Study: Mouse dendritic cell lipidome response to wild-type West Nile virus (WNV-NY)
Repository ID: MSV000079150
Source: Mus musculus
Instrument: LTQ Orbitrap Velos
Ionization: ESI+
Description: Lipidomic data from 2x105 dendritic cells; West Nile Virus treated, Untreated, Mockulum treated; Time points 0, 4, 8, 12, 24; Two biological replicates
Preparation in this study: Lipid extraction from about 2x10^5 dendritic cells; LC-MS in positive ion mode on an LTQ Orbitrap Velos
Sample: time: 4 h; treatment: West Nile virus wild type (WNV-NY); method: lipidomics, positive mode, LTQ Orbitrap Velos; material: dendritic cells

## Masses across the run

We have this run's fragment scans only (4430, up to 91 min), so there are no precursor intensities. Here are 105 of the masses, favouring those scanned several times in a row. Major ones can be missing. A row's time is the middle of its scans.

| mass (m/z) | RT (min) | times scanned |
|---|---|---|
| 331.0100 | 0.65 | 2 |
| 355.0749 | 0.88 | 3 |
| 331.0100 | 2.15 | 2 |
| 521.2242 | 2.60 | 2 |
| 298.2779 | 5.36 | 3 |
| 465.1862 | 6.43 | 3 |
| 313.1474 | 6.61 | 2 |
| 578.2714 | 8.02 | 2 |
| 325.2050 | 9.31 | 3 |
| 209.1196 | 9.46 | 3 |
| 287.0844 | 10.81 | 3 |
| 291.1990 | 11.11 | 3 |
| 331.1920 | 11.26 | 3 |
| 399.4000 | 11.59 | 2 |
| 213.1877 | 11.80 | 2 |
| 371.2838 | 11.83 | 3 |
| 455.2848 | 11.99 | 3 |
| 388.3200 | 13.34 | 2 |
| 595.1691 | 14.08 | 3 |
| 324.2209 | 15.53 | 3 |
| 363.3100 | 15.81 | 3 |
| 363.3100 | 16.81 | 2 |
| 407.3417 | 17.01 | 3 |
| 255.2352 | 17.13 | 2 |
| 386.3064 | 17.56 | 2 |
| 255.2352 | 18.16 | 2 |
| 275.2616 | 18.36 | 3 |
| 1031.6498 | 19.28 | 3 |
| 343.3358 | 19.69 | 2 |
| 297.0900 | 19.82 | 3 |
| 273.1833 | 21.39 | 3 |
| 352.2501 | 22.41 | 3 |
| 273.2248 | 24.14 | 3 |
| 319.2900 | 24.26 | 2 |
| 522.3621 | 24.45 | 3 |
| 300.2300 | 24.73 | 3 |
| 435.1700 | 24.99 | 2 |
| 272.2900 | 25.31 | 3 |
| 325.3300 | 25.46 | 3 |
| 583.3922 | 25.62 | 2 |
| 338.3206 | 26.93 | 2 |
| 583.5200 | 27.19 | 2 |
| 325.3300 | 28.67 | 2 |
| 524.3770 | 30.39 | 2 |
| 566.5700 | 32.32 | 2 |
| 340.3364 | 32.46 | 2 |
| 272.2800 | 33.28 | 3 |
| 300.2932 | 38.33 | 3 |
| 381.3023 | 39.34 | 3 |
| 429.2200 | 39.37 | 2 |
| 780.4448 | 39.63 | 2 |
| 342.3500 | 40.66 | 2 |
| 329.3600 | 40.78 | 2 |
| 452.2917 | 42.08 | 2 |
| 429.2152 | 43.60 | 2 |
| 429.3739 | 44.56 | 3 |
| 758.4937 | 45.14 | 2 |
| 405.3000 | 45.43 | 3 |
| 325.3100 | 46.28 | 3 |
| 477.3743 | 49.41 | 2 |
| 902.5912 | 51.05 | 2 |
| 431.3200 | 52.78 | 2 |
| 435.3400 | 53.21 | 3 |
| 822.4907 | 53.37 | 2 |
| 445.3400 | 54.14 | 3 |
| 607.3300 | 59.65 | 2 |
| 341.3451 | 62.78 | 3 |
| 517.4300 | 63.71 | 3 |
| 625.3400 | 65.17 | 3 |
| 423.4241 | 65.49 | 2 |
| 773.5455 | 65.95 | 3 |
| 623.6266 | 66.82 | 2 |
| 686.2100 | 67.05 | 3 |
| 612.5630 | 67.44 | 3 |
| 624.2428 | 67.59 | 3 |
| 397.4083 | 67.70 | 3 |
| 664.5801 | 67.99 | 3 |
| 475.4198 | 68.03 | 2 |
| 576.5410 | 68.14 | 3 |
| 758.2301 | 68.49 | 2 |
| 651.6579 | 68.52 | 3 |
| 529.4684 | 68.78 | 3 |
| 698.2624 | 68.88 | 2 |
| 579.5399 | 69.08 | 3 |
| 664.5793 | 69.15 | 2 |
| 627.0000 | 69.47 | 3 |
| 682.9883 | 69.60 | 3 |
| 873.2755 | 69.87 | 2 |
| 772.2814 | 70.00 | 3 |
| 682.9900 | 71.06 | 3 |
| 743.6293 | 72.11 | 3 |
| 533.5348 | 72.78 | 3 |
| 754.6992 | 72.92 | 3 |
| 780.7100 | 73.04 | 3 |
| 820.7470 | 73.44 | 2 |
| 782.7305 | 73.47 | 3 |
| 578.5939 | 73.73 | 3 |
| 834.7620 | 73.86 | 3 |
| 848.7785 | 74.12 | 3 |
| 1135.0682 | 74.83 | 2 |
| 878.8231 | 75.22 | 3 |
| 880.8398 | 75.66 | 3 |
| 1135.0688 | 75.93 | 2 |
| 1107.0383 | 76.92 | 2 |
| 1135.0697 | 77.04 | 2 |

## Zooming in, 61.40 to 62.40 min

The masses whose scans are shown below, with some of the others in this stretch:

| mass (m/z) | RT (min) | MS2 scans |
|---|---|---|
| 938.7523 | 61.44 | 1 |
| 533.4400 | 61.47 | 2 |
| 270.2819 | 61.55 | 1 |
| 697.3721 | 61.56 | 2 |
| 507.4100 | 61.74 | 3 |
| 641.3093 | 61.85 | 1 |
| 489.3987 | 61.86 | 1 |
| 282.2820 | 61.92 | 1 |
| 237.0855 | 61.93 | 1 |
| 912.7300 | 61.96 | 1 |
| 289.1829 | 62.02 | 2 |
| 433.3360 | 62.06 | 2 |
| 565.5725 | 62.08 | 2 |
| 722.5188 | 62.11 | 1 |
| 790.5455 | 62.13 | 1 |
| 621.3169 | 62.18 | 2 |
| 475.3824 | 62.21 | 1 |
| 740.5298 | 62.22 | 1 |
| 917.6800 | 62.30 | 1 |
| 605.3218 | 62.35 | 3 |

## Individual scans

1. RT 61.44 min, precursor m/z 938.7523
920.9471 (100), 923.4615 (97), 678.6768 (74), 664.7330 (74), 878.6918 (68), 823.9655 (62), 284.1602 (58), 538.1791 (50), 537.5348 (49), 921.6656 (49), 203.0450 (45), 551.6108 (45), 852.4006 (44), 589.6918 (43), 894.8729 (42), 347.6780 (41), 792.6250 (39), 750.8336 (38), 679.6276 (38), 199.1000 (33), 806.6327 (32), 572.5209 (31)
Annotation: Ion formula probably C58H100NO8+. Another ion of the same compound would help confirm this.

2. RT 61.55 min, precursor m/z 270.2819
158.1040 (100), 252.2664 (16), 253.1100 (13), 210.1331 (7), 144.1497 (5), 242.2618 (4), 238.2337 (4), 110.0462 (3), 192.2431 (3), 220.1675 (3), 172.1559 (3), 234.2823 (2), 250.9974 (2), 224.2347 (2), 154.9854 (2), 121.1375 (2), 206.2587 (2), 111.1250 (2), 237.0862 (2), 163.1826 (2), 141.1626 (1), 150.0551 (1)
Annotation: Ion formula probably C17H36NO+. Some main peaks are unassigned, so the spectrum may be mixed.

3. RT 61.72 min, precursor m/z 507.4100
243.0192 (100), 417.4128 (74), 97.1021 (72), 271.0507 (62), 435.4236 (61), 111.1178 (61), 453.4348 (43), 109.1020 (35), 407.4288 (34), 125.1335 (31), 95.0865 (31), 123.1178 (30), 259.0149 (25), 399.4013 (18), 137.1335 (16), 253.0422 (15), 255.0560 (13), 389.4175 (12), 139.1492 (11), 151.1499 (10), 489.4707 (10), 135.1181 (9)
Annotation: Small ions: 151.1499 C11H19+, 139.1492 C10H19+, 137.1335 C10H17+, 135.1181 C10H15+, 125.1335 C9H17+, 123.1178 C9H15+, 111.1178 C8H15+, 109.1020 C8H13+, 97.1021 C7H13+, 95.0865 C7H11+.

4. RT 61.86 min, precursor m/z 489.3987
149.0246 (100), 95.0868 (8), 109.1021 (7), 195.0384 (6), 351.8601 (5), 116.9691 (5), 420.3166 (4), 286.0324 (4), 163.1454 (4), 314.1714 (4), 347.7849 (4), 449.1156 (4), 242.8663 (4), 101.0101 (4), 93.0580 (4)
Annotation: The ion is C31H53O4+. This scan alone may not settle the call. (p = 0.91).
Peak formulas, by exact mass: 95.0868 C7H11+ | 109.1021 C8H13+ | 149.0246 C8H5O3+

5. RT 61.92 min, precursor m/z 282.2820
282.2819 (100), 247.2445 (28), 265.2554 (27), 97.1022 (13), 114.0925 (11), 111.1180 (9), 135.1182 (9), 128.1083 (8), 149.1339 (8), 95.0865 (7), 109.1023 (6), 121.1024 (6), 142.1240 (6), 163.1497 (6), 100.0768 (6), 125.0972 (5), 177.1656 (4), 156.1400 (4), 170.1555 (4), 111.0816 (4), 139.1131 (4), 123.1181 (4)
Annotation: Tentatively the lipid FA 18:1 amide (C18H35NO, [M+H]+). (p = 0.53).
Peak formulas, by exact mass: 95.0865 C7H11+ | 97.1022 C7H13+ | 100.0768 C5H10NO+ | 109.1023 C8H13+ | 111.0816 C7H11O+ | 111.1180 C8H15+ | 114.0925 C6H12NO+ | 121.1024 C9H13+ | 123.1181 C9H15+ | 125.0972 C8H13O+ | 128.1083 C7H14NO+ | 135.1182 C10H15+ | 139.1131 C9H15O+ | 142.1240 C8H16NO+ | 149.1339 C11H17+ | 156.1400 C9H18NO+ | 170.1555 C10H20NO+ | 247.2445 C18H31+ | 265.2554 C18H33O+ | 282.2819 C18H36NO+ precursor

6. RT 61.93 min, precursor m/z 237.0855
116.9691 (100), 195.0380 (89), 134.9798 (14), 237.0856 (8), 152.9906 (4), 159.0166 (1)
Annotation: Reads as calcium adduct ion (CaC8H21O3S+). (p = 0.93)

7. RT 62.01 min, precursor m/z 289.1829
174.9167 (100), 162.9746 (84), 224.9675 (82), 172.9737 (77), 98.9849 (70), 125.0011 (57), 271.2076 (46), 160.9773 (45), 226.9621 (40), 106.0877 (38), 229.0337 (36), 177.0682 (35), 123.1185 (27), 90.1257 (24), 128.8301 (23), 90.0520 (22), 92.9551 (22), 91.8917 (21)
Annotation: Small ions: 123.1185 C9H15+.

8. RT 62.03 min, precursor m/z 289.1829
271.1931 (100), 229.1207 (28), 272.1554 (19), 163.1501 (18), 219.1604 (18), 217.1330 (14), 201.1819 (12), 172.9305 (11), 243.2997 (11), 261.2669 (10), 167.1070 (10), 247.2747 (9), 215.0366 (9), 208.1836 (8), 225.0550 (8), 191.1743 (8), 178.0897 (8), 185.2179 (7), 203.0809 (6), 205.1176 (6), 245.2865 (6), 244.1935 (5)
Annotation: Mass differences fit NH3 to 272.1554. Small ions: 163.1501 C12H19+.

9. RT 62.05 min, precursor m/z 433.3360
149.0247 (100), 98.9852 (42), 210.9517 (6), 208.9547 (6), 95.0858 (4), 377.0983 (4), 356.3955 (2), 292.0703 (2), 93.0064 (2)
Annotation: Ion formula probably C27H45O4+. (p = 0.58).
Possible structures for C27H44O4 [M+H]+ (probability): 2-O-decyl 1-O-nonyl benzene-1,2-dicarboxylate, CCCCCCCCCCOC(=O)c1ccccc1C(=O)OCCCCCCCCC, p=16% | other, p=84%
Peak formulas, by exact mass: 149.0247 C8H5O3+

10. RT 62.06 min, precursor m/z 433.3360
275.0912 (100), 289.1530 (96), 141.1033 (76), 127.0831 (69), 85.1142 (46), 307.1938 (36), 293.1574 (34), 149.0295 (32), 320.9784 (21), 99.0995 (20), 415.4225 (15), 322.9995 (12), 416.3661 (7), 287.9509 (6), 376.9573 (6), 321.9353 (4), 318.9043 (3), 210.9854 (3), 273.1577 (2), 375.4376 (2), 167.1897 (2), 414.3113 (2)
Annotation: Ion formula probably C27H45O4+. This scan alone may not settle the call. Some main peaks are unassigned, so the spectrum may be mixed.

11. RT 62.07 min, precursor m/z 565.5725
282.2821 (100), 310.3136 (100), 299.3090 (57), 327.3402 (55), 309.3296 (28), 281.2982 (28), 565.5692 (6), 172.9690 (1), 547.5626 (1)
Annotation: [M+H]+ of C36H72N2O2; probably N-[2-(hexadecanoylamino)ethyl]octadecanamide, CCCCCCCCCCCCCCCCCC(=O)NCCNC(=O)CCCCCCCCCCCCCCC or a near isomer. (p = 0.73). Class: Fatty Acyls.
Peak formulas, by exact mass: 281.2982 C18H37N2+ | 282.2821 C18H36NO+ | 299.3090 C18H39N2O+ | 309.3296 C20H41N2+ | 310.3136 C20H40NO+ | 327.3402 C20H43N2O+ | 565.5692 C36H73N2O2+ precursor

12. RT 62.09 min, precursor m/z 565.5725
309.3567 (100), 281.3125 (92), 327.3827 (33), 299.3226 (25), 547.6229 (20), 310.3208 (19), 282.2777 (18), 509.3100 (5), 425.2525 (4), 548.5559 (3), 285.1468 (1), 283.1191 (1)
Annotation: The ion is C36H73N2O2+. This scan alone may not settle the call. Some main peaks are unassigned, so the spectrum may be mixed.

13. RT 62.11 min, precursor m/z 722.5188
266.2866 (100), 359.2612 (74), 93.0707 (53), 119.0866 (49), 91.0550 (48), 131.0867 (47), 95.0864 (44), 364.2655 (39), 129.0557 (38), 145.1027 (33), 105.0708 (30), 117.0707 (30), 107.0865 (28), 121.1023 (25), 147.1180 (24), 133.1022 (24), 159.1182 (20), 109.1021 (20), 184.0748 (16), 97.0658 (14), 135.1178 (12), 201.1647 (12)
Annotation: [M+H]+ of PE O-36:6, C41H72NO7P; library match, given at the level the spectrum supports. Only the total of carbons and double bonds is known.
Peak formulas, by exact mass: 91.0550 C7H7+ | 93.0707 C7H9+ | 95.0864 C7H11+ | 97.0658 C6H9O+ | 105.0708 C8H9+ | 107.0865 C8H11+ | 109.1021 C8H13+ | 117.0707 C9H9+ | 119.0866 C9H11+ | 121.1023 C9H13+ | 129.0557 C6H9O3+ | 131.0867 C10H11+ | 133.1022 C10H13+ | 135.1178 C10H15+ | 145.1027 C11H13+ | 147.1180 C11H15+ | 159.1182 C12H15+ | 184.0748 C5H15NO4P+ | 201.1647 C15H21+ | 266.2866 C18H36N+ | 359.2612 C23H35O3+

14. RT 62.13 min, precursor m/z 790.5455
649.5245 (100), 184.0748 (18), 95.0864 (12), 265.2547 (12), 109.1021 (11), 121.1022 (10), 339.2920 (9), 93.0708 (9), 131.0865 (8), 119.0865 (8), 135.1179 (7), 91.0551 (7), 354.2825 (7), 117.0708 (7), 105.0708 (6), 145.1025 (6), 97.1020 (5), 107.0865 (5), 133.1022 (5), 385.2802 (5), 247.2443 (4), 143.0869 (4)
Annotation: The ion is C45H77NO8P+. (p = 1.00). Class: Glycerophospholipids.
Peak formulas, by exact mass: 91.0551 C7H7+ | 93.0708 C7H9+ | 95.0864 C7H11+ | 97.1020 C7H13+ | 105.0708 C8H9+ | 107.0865 C8H11+ | 109.1021 C8H13+ | 117.0708 C9H9+ | 119.0865 C9H11+ | 121.1022 C9H13+ | 131.0865 C10H11+ | 133.1022 C10H13+ | 135.1179 C10H15+ | 145.1025 C11H13+ | 184.0748 C5H15NO4P+ | 265.2547 C18H33O+ | 339.2920 C21H39O3+ | 354.2825 C24H36NO+ | 649.5245 C43H69O4+

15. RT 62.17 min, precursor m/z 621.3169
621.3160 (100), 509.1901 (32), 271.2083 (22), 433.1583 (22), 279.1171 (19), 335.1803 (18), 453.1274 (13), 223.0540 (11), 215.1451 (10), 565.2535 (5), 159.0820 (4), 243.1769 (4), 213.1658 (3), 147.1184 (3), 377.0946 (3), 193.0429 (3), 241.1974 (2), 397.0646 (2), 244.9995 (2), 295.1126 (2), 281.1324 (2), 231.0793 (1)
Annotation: Ion C33H51O7P2+, likely [M+H]+ of C33H50O7P2; structure open. (p = 0.96).
Peak formulas, by exact mass: 147.1184 C11H15+ | 159.0820 C11H11O+ | 213.1658 C16H21+ | 215.1451 C15H19O+ | 223.0540 C11H12O3P+ | 231.0793 C10H16O4P+ | 241.1974 C18H25+ | 243.1769 C17H23O+ | 244.9995 C5H11O7P2+ | 271.2083 C19H27O+ | 279.1171 C15H20O3P+ | 281.1324 C15H22O3P+ | 295.1126 C15H20O4P+ | 335.1803 C19H28O3P+ | 377.0946 C15H23O7P2+ | 397.0646 C17H19O7P2+ | 433.1583 C19H31O7P2+ | 453.1274 C21H27O7P2+ | 509.1901 C25H35O7P2+ | 565.2535 C29H43O7P2+ | 621.3160 C33H51O7P2+ precursor

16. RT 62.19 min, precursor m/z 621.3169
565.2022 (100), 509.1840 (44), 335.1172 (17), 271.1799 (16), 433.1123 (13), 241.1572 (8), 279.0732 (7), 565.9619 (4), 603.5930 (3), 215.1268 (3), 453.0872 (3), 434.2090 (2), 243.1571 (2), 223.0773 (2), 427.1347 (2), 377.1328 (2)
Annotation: The ion is C33H51O7P2+. This scan alone may not settle the call. Some main peaks are unassigned, so the spectrum may be mixed.

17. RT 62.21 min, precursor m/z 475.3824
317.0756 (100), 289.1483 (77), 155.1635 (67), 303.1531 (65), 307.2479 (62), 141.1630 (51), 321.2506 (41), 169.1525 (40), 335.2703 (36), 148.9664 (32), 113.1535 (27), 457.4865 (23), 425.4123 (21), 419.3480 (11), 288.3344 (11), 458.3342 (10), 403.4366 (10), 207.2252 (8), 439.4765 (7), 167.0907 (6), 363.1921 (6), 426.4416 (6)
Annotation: Ion formula probably C30H51O4+. This scan alone may not settle the call. Some main peaks are unassigned, so the spectrum may be mixed.

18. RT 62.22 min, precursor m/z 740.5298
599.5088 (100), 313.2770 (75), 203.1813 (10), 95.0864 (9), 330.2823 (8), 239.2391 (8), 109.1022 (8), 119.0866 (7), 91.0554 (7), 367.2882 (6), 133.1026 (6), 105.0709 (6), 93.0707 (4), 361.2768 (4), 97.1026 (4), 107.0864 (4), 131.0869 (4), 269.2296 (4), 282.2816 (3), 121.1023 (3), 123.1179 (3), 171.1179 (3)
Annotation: Lipid: PE 36:4 (C41H74NO8P, [M+H]+). Sum composition; the individual chains are not resolved.
Peak formulas, by exact mass: 91.0554 C7H7+ | 95.0864 C7H11+ | 105.0709 C8H9+ | 109.1022 C8H13+ | 119.0866 C9H11+ | 133.1026 C10H13+ | 203.1813 C15H23+ | 239.2391 C16H31O+ | 313.2770 C19H37O3+ | 330.2823 C22H36NO+ | 367.2882 C22H39O4+ | 599.5088 C39H67O4+

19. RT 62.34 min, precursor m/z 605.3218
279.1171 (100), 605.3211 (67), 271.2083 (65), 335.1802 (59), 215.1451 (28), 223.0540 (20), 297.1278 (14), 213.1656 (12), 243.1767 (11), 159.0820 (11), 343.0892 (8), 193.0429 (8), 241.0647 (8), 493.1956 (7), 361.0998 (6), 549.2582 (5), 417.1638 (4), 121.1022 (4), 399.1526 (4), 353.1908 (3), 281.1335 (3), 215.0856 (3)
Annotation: Bis (2,4-di-tert-butylphenyl) pentaerythritol diphosphite, CC(C)(C)c1ccc(OP2OCC3(CO2)COP(Oc2ccc(C(C)(C)C)cc2C(C)(C)C)OC3)c(C(C)(C)C)c1 or a close isomer (C33H50O6P2, [M+H]+). (p = 0.91). Class: Benzene and substituted derivatives.
Possible structures for C33H50O6P2 [M+H]+ (probability): Bis (2,4-di-tert-butylphenyl) pentaerythritol diphosphite, CC(C)(C)c1ccc(OP2OCC3(CO2)COP(Oc2ccc(C(C)(C)C)cc2C(C)(C)C)OC3)c(C(C)(C)C)c1, p=41% | other, p=59%
Peak formulas, by exact mass: 121.1022 C9H13+ | 159.0820 C11H11O+ | 213.1656 C16H21+ | 215.1451 C15H19O+ | 223.0540 C11H12O3P+ | 243.1767 C17H23O+ | 271.2083 C19H27O+ | 279.1171 C15H20O3P+ | 335.1802 C19H28O3P+ | 343.0892 C15H21O5P2+ | 361.0998 C15H23O6P2+ | 399.1526 C19H29O5P2+ | 417.1638 C19H31O6P2+ | 493.1956 C25H35O6P2+ | 549.2582 C29H43O6P2+ | 605.3211 C33H51O6P2+ precursor

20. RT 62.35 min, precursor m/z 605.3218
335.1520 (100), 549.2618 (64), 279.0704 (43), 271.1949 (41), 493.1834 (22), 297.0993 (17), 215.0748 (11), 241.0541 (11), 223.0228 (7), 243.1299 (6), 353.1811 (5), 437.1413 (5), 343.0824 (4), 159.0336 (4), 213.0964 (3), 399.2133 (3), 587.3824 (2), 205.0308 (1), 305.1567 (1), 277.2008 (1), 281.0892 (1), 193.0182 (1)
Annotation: The ion is C33H51O6P2+. This scan alone may not settle the call.

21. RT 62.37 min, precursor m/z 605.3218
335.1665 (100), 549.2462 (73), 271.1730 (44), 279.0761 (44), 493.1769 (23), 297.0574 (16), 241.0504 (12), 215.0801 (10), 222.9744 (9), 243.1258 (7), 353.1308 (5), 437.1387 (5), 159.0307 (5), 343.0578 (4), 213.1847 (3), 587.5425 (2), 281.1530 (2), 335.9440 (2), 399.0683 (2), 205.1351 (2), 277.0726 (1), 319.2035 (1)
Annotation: The ion is C33H51O6P2+. This scan alone may not settle the call.

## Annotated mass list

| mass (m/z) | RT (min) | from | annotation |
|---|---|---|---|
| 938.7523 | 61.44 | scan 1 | tentatively C58H100NO8+ |
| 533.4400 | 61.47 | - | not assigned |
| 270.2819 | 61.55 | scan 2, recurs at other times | tentatively C17H36NO+ (the spectrum may be mixed) (perhaps background, or a peak's tail) |
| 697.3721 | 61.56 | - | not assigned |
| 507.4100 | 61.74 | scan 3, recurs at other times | not assigned (perhaps background, or a peak's tail) |
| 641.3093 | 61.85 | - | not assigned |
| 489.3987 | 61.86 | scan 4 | probably C31H53O4+ |
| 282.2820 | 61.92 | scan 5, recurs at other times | tentatively FA 18:1 amide, C18H35NO [M+H]+, usually a lab contaminant (perhaps background, or a peak's tail) |
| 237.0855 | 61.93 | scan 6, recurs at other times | probably a calcium adduct ion (perhaps background, or a peak's tail) |
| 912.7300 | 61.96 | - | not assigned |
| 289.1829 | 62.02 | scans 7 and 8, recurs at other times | not assigned (perhaps background, or a peak's tail) |
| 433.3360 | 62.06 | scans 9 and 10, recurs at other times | tentatively C27H45O4+ (perhaps background, or a peak's tail) |
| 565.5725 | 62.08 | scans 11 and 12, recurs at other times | likely N-[2-(hexadecanoylamino)ethyl]octadecanamide or an isomer, C36H72N2O2 [M+H]+, usually a lab contaminant (perhaps background, or a peak's tail) |
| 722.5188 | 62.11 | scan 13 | putatively PE O-36:6, C41H72NO7P [M+H]+ |
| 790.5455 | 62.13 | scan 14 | C45H77NO8P+ |
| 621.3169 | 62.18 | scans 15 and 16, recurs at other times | probably C33H50O7P2 [M+H]+ (perhaps background, or a peak's tail) |
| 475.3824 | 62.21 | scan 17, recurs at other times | tentatively C30H51O4+ (the spectrum may be mixed) (perhaps background, or a peak's tail) |
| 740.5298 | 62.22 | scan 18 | PE 36:4, C41H74NO8P [M+H]+ |
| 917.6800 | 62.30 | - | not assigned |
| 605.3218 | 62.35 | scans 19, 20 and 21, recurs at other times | Bis (2,4-di-tert-butylphenyl) pentaerythritol diphosphite or an isomer, C33H50O6P2 [M+H]+, usually a lab contaminant (perhaps background, or a peak's tail) |